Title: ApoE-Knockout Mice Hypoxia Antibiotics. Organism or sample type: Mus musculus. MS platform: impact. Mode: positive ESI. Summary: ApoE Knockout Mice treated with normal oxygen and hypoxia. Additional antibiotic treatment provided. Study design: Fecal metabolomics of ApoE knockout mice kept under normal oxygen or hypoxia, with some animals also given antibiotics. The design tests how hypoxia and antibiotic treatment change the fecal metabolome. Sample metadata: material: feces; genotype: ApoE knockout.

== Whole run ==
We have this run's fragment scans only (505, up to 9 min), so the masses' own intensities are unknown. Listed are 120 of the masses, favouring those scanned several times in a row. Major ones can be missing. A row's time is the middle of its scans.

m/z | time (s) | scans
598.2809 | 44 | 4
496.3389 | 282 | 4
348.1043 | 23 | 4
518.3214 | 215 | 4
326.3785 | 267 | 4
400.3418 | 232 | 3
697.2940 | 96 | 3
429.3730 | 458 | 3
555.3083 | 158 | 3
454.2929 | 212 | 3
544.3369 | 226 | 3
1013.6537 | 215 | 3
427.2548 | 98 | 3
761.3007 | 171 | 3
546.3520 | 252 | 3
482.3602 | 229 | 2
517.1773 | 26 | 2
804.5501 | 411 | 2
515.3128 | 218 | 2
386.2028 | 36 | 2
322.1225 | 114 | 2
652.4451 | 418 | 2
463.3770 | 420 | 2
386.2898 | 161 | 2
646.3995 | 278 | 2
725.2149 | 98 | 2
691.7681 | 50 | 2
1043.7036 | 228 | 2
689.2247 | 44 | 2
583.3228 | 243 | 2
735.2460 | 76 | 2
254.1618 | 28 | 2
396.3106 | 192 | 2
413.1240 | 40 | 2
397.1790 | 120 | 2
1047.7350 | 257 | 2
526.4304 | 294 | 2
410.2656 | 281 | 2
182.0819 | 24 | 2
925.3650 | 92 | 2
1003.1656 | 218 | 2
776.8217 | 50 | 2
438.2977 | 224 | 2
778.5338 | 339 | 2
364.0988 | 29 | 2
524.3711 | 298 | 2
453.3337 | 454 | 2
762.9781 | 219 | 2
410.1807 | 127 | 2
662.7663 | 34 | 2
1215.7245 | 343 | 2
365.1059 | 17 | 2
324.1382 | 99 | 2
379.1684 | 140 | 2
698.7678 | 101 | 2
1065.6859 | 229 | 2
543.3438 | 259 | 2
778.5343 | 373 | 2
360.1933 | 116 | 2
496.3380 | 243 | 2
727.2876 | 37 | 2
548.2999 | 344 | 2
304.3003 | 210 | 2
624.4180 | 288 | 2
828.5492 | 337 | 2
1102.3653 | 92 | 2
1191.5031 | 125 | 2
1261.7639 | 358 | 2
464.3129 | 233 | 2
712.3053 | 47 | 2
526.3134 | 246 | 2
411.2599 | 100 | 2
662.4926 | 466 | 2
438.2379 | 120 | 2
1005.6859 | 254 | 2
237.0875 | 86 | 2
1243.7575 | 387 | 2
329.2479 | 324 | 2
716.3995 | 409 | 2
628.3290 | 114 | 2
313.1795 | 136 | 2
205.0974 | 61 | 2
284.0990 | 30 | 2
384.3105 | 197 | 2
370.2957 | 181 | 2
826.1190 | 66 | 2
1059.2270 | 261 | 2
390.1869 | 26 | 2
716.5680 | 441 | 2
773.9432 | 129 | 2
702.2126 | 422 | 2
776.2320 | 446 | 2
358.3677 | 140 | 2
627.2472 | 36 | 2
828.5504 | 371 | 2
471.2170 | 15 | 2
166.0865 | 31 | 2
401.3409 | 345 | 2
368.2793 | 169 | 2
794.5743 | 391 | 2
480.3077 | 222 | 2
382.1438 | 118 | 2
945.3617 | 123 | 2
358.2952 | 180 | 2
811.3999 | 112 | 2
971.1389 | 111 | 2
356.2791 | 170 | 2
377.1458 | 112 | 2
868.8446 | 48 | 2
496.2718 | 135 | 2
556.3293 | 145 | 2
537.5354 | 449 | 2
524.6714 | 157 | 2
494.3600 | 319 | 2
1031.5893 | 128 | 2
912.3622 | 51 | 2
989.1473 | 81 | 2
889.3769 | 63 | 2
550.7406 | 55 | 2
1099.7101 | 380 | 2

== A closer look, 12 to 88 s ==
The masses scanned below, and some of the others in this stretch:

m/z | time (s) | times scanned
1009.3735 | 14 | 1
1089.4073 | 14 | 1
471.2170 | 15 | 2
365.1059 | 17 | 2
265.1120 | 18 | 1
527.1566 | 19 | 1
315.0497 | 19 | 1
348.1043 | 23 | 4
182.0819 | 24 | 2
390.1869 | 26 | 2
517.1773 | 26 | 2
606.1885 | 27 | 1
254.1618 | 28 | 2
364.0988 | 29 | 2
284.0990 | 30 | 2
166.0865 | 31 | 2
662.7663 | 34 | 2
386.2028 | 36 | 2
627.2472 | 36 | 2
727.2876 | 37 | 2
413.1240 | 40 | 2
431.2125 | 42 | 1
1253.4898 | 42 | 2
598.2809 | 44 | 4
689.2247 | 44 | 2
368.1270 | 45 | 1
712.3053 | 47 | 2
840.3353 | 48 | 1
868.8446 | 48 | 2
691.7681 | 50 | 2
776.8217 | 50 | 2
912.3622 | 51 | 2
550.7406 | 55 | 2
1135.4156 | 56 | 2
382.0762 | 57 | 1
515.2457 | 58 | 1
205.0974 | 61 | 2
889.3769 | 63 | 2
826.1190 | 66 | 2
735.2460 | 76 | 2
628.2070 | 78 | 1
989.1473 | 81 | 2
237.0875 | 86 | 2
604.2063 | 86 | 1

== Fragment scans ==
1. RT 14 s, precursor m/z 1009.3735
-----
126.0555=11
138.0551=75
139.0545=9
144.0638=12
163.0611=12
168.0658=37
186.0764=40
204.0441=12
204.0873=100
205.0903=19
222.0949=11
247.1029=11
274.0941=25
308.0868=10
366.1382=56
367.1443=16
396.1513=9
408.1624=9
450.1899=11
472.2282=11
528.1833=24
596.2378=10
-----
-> Ion C39H65N2O28+, likely [M+H-H2O]+ of C39H66N2O29; structure open. (p = 0.76). Class: Organooxygen compounds.
Candidates for C39H66N2O29 [M+H-H2O]+, with the chance of each: CC(=O)NC1C(O)OC(CO)C(OC2OC(CO)C(OC3OC(COC4OC(CO)C(O)C(O)C4O)C(O)C(OC4OC(C)C(O)C(O)C4O)C3OC3OC(CO)C(O)C3O)C(O)C2NC(C)=O)C1O (0.15); CC(=O)NC1C(OC2C(CO)OC(O)C(NC(C)=O)C2OC2OC(C)C(O)C(O)C2O)OC(CO)C(OC2OC(COC3OC(CO)C(O)C(O)C3O)C(O)C(O)C2OC2OCC(O)C(O)C2O)C1O (0.12); other (0.73)
Assigned peaks: 126.0555: C6H8NO2+; 138.0551: C7H8NO2+; 139.0545: C11H7+; 168.0658: C8H10NO3+; 186.0764: C8H12NO4+; 204.0873: C8H14NO5+; 274.0941: C14H14N2O4+•; 366.1382: C14H24NO10+; 396.1513: C15H26NO11+; 450.1899: C26H28NO6+; 472.2282: C33H30NO2+; 596.2378: C21H42NO18+

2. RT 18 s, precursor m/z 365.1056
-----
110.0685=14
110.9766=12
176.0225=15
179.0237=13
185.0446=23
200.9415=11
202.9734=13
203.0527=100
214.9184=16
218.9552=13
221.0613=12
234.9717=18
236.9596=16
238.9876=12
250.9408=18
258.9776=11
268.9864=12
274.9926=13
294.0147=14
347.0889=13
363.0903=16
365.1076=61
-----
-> Ion formula probably C12H22NaO11+.

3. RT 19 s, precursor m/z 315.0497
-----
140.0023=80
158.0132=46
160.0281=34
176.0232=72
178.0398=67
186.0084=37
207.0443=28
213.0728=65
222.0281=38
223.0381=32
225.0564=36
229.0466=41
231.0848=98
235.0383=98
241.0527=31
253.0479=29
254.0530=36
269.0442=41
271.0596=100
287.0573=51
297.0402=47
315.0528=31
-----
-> Ion formula probably C16H11O7+. This scan alone may not settle the call. Some main peaks are unassigned, so the spectrum may be mixed.

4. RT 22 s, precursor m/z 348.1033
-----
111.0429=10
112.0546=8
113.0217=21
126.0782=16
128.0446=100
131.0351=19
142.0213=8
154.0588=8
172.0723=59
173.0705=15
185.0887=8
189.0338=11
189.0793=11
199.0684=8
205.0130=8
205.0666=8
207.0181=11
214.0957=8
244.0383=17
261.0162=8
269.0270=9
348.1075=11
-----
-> Ion formula probably C12H18N3O9+. (p = 0.64).
Candidates for C12H17N3O9 [M+H]+, with the chance of each: Cc1ncc([N+](=O)[O-])n1CCOC1OC(C(=O)O)C(O)C(O)C1O (0.40); Cc1nc([N+](=O)[O-])cn1CCOC1OC(C(=O)O)C(O)C(O)C1O (in silico) (0.03); other (0.57)
Assigned peaks: 113.0217: C3H3N3O2+•; 128.0446: C4H6N3O2+; 172.0723: C6H10N3O3+ (C6H8O6 lost); 173.0705: C10H9N2O+; 189.0793: C11H11NO2+•; 348.1075: C12H18N3O9+ (precursor)

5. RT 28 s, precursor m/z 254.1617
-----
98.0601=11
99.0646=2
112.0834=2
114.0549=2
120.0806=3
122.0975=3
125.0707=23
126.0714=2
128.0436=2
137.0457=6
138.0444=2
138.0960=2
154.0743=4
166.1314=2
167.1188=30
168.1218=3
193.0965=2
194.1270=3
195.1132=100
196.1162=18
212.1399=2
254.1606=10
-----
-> [M+H]+ of C11H19N5O2; a weak lead is Verpacamide A, NC(N)=NCCCC1NC(=O)C2CCCN2C1=O or something close to it. (p = 0.66). Class: Carboxylic acids and derivatives.
Assigned peaks: 98.0601: C5H8NO+ (C6H12N4O lost); 125.0707: C6H9N2O+ (C5H11N3O lost); 137.0457: C5H5N4O+ (C6H15NO lost); 167.1188: C9H15N2O+ (C2H5N3O lost); 195.1132: C10H15N2O2+ (CH5N3 lost); 254.1606: C11H20N5O2+ (precursor)

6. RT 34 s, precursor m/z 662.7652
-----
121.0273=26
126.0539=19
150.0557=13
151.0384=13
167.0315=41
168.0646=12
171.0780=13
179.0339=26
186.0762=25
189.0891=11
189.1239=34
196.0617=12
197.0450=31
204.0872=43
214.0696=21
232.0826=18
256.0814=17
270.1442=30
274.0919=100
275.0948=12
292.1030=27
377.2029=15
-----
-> No annotation.

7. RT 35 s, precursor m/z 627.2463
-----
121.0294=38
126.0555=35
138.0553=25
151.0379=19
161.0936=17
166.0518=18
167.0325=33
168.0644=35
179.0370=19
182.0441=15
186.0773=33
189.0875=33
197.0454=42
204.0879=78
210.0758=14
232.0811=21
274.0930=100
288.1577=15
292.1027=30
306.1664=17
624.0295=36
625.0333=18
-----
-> Fragments with one fitting formula: 138.0553 C7H8NO2+, 126.0555 C6H8NO2+.

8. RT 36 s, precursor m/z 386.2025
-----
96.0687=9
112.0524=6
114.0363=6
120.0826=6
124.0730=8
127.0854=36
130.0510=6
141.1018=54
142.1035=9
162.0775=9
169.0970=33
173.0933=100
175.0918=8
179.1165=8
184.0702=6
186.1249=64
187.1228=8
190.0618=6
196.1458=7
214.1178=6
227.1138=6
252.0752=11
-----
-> Ion C16H28N5O6+, likely [M+H]+ of C16H27N5O6; structure open. (p = 0.93).
Candidates for C16H27N5O6 [M+H]+, with the chance of each: CC(C)C(NC(=O)C(N)CC(N)=O)C(=O)N1CCCC1C(=O)NCC(=O)O (in silico) (0.18); other (0.82)
Assigned peaks: 141.1018: C7H13N2O+; 162.0775: C7H8N5+; 169.0970: C8H13N2O2+; 187.1228: C12H15N2+ (C4H13N3O6 lost); 190.0618: C9H8N3O2+; 214.1178: C9H16N3O3+ (C7H12N2O3 lost); 227.1138: C9H15N4O3+ (C7H13NO3 lost); 252.0752: C11H12N2O5+•

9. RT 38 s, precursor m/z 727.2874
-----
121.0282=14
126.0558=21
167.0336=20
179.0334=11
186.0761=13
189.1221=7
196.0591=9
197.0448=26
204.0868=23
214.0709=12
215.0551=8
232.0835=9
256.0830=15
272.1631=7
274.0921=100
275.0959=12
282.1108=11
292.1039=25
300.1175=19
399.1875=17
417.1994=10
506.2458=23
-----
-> Fragments with one fitting formula: 126.0558 C6H8NO2+. Tentative formulas, best first: C28H47N4O18+ 0.20.

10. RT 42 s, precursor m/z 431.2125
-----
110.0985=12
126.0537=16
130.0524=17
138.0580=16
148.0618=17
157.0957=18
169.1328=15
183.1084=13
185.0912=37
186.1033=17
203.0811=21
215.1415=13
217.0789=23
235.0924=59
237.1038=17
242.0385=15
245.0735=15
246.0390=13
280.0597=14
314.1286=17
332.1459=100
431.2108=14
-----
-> Ion C18H31N4O8+, likely [M+H]+ of C18H30N4O8; structure open. This scan alone may not settle the call. (p = 0.83).
Candidates for C18H30N4O8 [M+H]+, with the chance of each: CC(C)C(N)C(=O)N1CCCC1C(=O)NC(CO)C(=O)NC(CCC(=O)O)C(=O)O (in silico) (0.15); other (0.85)
Assigned peaks: 126.0537: C4H6N4O+•; 130.0524: C8H6N2+•; 169.1328: C9H17N2O+; 183.1084: C4H15N4O4+; 185.0912: C8H13N2O3+; 186.1033: C11H12N3+; 203.0811: C11H11N2O2+; 215.1415: C13H17N3+•; 235.0924: C8H15N2O6+ (C10H16N2O2 lost); 245.0735: C4H13N4O8+ (C14H18 lost); 332.1459: C13H22N3O7+ (C5H9NO lost); 431.2108: C18H31N4O8+ (precursor)

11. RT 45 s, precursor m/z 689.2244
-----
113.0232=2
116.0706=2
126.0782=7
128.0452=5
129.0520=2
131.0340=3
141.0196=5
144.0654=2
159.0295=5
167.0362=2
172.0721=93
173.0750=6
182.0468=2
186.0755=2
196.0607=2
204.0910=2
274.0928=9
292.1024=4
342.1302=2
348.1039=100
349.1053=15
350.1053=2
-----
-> Ion formula probably C25H41N2O20+. This scan alone may not settle the call. (p = 0.56).
Assigned peaks: 159.0295: C6H7O5+; 274.0928: C11H16NO7+; 348.1039: C14H20O10+•

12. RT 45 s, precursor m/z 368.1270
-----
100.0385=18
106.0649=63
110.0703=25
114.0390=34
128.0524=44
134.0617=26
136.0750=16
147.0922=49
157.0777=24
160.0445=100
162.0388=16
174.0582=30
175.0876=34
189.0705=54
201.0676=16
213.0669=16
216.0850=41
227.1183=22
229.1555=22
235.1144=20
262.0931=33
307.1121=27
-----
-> The ion is C16H22N3O5S+. (p = 0.91). Class: Carboxylic acids and derivatives.
Assigned peaks: 100.0385: C4H6NO2+; 106.0649: C7H8N+; 110.0703: C5H8N3+; 128.0524: C6H10NS+; 136.0750: C8H10NO+; 147.0922: C9H11N2+; 162.0388: C5H8NO5+; 174.0582: C7H12NO2S+ (C9H10N2O3 lost); 189.0705: C15H9+; 216.0850: C13H14NS+ (C3H8N2O5 lost); 227.1183: C14H15N2O+ (C2H7NO4S lost); 235.1144: C14H19OS+ (C2H3N3O4 lost); 262.0931: C13H14N2O4+•; 307.1121: C15H19N2O3S+ (CH3NO2 lost)

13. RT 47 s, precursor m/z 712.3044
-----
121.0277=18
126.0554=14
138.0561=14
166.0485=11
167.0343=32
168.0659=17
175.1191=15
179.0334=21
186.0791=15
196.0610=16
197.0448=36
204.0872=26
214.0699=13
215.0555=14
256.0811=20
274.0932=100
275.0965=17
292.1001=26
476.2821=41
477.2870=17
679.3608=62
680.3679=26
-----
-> Fragments with one fitting formula: 168.0659 C8H10NO3+, 126.0554 C6H8NO2+.

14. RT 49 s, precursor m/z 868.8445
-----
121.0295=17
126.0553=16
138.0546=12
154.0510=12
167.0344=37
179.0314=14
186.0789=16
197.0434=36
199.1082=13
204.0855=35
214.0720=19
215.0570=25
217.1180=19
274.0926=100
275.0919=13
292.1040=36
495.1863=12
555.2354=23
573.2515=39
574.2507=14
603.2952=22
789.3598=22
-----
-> Fragments with one fitting formula: 126.0553 C6H8NO2+.

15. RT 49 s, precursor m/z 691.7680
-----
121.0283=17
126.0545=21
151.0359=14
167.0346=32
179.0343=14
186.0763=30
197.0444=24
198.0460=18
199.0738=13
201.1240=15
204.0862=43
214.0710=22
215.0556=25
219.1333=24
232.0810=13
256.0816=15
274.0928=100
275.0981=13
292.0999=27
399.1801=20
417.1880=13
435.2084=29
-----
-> No annotation.

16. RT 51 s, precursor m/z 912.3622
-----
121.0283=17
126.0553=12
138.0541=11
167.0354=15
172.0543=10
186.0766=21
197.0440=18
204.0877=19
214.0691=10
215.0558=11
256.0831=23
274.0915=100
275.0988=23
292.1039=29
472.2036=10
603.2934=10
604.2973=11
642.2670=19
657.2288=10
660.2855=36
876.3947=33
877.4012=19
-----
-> Fragments with one fitting formula: 126.0553 C6H8NO2+.

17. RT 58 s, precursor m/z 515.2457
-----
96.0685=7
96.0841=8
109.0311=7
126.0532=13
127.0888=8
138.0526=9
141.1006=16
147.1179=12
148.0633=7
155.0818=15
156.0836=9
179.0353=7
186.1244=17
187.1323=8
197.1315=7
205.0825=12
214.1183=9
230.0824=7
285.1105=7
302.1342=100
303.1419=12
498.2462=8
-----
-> Ion C21H35N6O9+, likely [M+H]+ of C21H34N6O9; structure open. (p = 0.92). Class: Carboxylic acids and derivatives. This scan alone may not settle the call.
Candidates for C21H34N6O9 [M+H]+, with the chance of each: CC(C)C(NC(=O)C(N)CC(N)=O)C(=O)N1CCCC1C(=O)NCC(=O)NC(CCC(=O)O)C(=O)O (in silico) (0.19); other (0.81)
Assigned peaks: 126.0532: C4H6N4O+•; 155.0818: C7H11N2O2+; 186.1244: C8H16N3O2+; 187.1323: C10H19O3+; 197.1315: C15H17+; 214.1183: C9H16N3O3+; 230.0824: C13H12NO3+; 302.1342: C12H20N3O6+

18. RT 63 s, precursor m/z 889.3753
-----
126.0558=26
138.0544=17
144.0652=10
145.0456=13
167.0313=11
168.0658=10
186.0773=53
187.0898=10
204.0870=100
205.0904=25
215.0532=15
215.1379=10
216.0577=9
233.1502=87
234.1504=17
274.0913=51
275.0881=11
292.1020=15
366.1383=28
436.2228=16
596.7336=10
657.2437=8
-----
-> Ion formula probably C35H61N4O22+. (p = 0.71).
Assigned peaks: 126.0558: C6H8NO2+; 138.0544: C7H8NO2+; 144.0652: C6H10NO3+; 168.0658: C8H10NO3+; 204.0870: C8H14NO5+; 215.0532: C7H9N3O5+•; 215.1379: C10H19N2O3+; 233.1502: C10H21N2O4+; 274.0913: C11H16NO7+; 275.0881: C10H15N2O7+; 292.1020: C11H18NO8+; 366.1383: C14H24NO10+; 436.2228: C25H30N3O4+

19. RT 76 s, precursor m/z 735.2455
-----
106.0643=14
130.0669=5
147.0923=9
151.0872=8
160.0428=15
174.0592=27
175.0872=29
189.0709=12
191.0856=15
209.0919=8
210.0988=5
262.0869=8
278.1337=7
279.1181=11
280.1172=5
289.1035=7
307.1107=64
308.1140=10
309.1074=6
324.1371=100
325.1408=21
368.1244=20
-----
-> Ion formula probably C32H43N6O10S2+. (p = 0.89). Class: Carboxylic acids and derivatives.
Assigned peaks: 106.0643: C7H8N+; 147.0923: C9H11N2+; 151.0872: C8H11N2O+; 160.0428: C6H10NO2S+; 174.0592: C7H12NO2S+; 175.0872: C10H11N2O+; 189.0709: C15H9+; 209.0919: C10H13N2O3+

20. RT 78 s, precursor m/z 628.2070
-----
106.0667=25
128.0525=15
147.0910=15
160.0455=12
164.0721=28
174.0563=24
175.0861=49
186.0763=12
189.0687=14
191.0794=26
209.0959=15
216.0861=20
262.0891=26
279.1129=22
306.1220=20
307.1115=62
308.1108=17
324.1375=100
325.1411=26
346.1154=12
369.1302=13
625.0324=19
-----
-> Fragments with one fitting formula: 147.0910 C9H11N2+.

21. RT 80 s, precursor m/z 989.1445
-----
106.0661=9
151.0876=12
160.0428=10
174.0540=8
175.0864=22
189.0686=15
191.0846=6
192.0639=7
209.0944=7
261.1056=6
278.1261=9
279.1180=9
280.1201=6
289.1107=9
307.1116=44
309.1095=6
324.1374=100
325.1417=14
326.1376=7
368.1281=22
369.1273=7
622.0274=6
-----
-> Unknown.

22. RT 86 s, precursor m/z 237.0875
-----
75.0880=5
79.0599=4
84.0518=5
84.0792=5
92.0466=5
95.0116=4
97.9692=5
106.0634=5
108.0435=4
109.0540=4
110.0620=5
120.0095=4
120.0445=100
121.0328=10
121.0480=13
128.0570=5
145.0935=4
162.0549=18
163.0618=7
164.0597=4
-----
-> [M+H]+ of C11H12N2O4; best candidate, uncertain: 2-[(4-acetamidobenzoyl)amino]acetic acid, CC(=O)Nc1ccc(C(=O)NCC(=O)O)cc1. (p = 0.66). Class: Benzene and substituted derivatives. This scan alone may not settle the call.
Candidates for C11H12N2O4 [M+H]+, with the chance of each: 2-[(4-acetamidobenzoyl)amino]acetic acid, CC(=O)Nc1ccc(C(=O)NCC(=O)O)cc1 (0.66); other (0.34)
Assigned peaks: 108.0435: C6H6NO+ (C5H7NO3 lost); 120.0445: C7H6NO+ (C4H7NO3 lost); 162.0549: C9H8NO2+ (C2H5NO2 lost)

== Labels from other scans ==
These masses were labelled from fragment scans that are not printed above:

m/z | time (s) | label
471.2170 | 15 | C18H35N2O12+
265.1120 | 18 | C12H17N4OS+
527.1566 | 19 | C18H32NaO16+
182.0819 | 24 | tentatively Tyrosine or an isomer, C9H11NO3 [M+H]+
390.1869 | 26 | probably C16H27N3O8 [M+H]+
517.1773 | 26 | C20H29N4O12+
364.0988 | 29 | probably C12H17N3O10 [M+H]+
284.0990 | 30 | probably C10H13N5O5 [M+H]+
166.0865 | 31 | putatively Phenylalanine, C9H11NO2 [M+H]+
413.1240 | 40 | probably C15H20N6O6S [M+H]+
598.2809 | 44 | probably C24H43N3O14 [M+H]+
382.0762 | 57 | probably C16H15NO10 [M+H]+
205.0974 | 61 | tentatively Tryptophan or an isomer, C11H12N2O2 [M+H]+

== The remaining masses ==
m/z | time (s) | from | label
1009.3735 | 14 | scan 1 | probably C39H66N2O29 [M+H-H2O]+
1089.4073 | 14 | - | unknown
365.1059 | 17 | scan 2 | tentatively C12H22NaO11+
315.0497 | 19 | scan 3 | tentatively C16H11O7+ (the spectrum may be mixed)
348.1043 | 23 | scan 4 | tentatively C12H18N3O9+
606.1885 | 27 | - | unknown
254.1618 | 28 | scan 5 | tentatively Verpacamide A or an isomer, C11H19N5O2 [M+H]+
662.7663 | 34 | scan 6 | unknown
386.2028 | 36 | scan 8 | probably C16H27N5O6 [M+H]+
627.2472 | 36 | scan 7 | unknown
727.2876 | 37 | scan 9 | unknown
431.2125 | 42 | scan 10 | probably C18H30N4O8 [M+H]+
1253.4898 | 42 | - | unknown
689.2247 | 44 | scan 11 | tentatively C25H41N2O20+
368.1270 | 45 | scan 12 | C16H22N3O5S+
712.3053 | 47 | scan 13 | unknown
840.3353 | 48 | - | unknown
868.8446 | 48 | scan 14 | unknown
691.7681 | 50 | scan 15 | unknown
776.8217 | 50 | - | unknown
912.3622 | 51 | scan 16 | unknown
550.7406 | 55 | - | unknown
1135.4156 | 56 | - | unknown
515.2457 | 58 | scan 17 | probably C21H34N6O9 [M+H]+
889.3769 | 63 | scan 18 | tentatively C35H61N4O22+
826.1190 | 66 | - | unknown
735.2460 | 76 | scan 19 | tentatively C32H43N6O10S2+
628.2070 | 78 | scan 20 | unknown
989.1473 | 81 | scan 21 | unknown
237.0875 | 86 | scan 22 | tentatively 2-[(4-acetamidobenzoyl)amino]acetic acid, C11H12N2O4 [M+H]+
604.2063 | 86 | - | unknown